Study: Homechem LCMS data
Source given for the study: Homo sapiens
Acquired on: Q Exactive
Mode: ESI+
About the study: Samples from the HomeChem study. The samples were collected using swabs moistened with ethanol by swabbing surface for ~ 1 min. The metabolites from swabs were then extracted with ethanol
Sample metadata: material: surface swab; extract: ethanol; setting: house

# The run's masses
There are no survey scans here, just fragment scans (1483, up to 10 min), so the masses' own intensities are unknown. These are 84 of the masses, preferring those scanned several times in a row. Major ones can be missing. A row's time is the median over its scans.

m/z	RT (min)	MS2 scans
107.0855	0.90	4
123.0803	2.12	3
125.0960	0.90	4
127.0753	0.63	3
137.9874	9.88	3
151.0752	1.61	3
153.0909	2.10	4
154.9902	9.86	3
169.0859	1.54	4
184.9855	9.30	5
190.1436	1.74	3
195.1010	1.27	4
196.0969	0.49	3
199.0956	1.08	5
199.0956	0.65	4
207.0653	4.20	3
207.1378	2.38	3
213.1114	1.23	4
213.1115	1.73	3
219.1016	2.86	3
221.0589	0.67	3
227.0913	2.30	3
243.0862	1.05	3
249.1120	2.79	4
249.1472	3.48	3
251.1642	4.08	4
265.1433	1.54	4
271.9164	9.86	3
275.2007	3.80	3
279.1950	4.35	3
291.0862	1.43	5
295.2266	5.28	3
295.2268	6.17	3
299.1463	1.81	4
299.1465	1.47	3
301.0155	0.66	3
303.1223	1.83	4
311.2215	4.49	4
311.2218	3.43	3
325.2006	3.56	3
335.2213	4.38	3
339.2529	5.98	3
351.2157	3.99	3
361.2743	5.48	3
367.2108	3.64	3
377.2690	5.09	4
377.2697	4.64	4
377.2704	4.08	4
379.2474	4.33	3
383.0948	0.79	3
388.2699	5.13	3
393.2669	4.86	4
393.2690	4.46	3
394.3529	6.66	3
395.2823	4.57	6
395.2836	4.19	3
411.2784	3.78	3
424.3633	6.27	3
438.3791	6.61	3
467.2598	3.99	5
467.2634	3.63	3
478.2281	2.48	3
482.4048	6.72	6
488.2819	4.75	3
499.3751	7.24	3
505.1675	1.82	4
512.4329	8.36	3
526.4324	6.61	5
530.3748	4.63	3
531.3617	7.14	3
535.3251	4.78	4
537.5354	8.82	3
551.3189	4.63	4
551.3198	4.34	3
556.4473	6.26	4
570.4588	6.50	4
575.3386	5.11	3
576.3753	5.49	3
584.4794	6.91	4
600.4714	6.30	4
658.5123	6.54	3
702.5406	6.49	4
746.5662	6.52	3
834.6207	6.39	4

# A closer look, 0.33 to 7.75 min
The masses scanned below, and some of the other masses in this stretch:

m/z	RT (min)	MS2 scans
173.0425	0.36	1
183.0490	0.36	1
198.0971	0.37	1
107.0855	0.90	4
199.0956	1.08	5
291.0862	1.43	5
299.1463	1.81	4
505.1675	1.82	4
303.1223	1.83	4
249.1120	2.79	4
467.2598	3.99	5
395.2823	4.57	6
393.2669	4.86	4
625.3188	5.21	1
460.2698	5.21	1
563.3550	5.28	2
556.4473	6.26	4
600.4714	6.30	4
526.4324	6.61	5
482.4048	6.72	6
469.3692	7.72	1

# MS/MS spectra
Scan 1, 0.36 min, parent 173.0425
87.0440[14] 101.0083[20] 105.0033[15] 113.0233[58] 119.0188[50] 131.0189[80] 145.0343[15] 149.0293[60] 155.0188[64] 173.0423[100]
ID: Fragments with one fitting formula: 113.0233 C5H5O3+, 87.0440 C4H7O2+. No formula scored well. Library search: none.

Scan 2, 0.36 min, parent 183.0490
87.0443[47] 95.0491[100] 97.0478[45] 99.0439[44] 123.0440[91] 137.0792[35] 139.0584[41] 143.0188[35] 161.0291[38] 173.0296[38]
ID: Mass differences fit CO2 to 139.0584, C3H2O3 to 97.0478. Fragments with one fitting formula: 123.0440 C7H7O2+, 99.0439 C5H7O2+, 95.0491 C6H7O+. No formula scored well. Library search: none.

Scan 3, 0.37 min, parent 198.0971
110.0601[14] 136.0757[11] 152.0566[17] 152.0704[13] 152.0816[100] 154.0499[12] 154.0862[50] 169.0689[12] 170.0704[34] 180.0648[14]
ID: Best ion formula, uncertain: C6H16NO6+. A better scan would help confirm this.

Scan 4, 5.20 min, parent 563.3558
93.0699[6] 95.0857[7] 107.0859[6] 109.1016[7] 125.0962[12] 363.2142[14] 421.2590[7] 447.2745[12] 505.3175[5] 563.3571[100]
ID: Assigned product ions: 421.2590 C24H37O6+, 363.2142 C19H32NaO5+, 95.0857 C7H11+. C30H52NaO8+; most likely C30H52O8 as [M+Na]+. No structure assigned.

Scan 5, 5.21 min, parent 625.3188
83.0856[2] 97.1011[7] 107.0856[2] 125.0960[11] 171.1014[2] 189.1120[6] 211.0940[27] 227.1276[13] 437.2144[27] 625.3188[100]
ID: Best ion formula, uncertain: C30H50NaO12+.

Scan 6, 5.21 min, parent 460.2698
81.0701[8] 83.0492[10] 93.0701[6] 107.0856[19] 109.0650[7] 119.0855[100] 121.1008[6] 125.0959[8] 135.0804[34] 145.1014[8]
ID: Best ion formula, uncertain: C26H38NO6+.

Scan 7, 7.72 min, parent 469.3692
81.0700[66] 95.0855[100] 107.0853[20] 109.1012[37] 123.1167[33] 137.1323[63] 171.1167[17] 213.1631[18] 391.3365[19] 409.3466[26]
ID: Fragments: 95.0855 C7H11+, 81.0700 C6H9+. Ion formula C31H49O3+; adduct and structure open.

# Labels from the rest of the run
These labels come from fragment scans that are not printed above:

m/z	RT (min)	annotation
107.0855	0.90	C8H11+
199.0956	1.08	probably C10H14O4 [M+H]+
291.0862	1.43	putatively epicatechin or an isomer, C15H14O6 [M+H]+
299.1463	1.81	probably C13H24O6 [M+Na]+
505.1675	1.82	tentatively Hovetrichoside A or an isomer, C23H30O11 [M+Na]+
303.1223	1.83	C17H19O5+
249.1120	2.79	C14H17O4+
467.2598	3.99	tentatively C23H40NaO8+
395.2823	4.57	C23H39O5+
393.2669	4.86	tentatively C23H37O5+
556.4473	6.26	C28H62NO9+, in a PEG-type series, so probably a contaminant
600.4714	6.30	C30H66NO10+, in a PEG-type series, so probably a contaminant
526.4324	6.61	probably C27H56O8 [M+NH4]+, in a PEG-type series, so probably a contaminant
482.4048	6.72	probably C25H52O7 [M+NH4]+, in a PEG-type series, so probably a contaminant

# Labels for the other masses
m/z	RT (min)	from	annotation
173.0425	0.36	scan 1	no label
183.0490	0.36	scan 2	no label
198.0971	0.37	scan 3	tentatively C6H16NO6+
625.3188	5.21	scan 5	tentatively C30H50NaO12+
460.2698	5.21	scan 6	tentatively C26H38NO6+
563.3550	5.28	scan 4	probably C30H52O8 [M+Na]+
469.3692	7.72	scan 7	C31H49O3+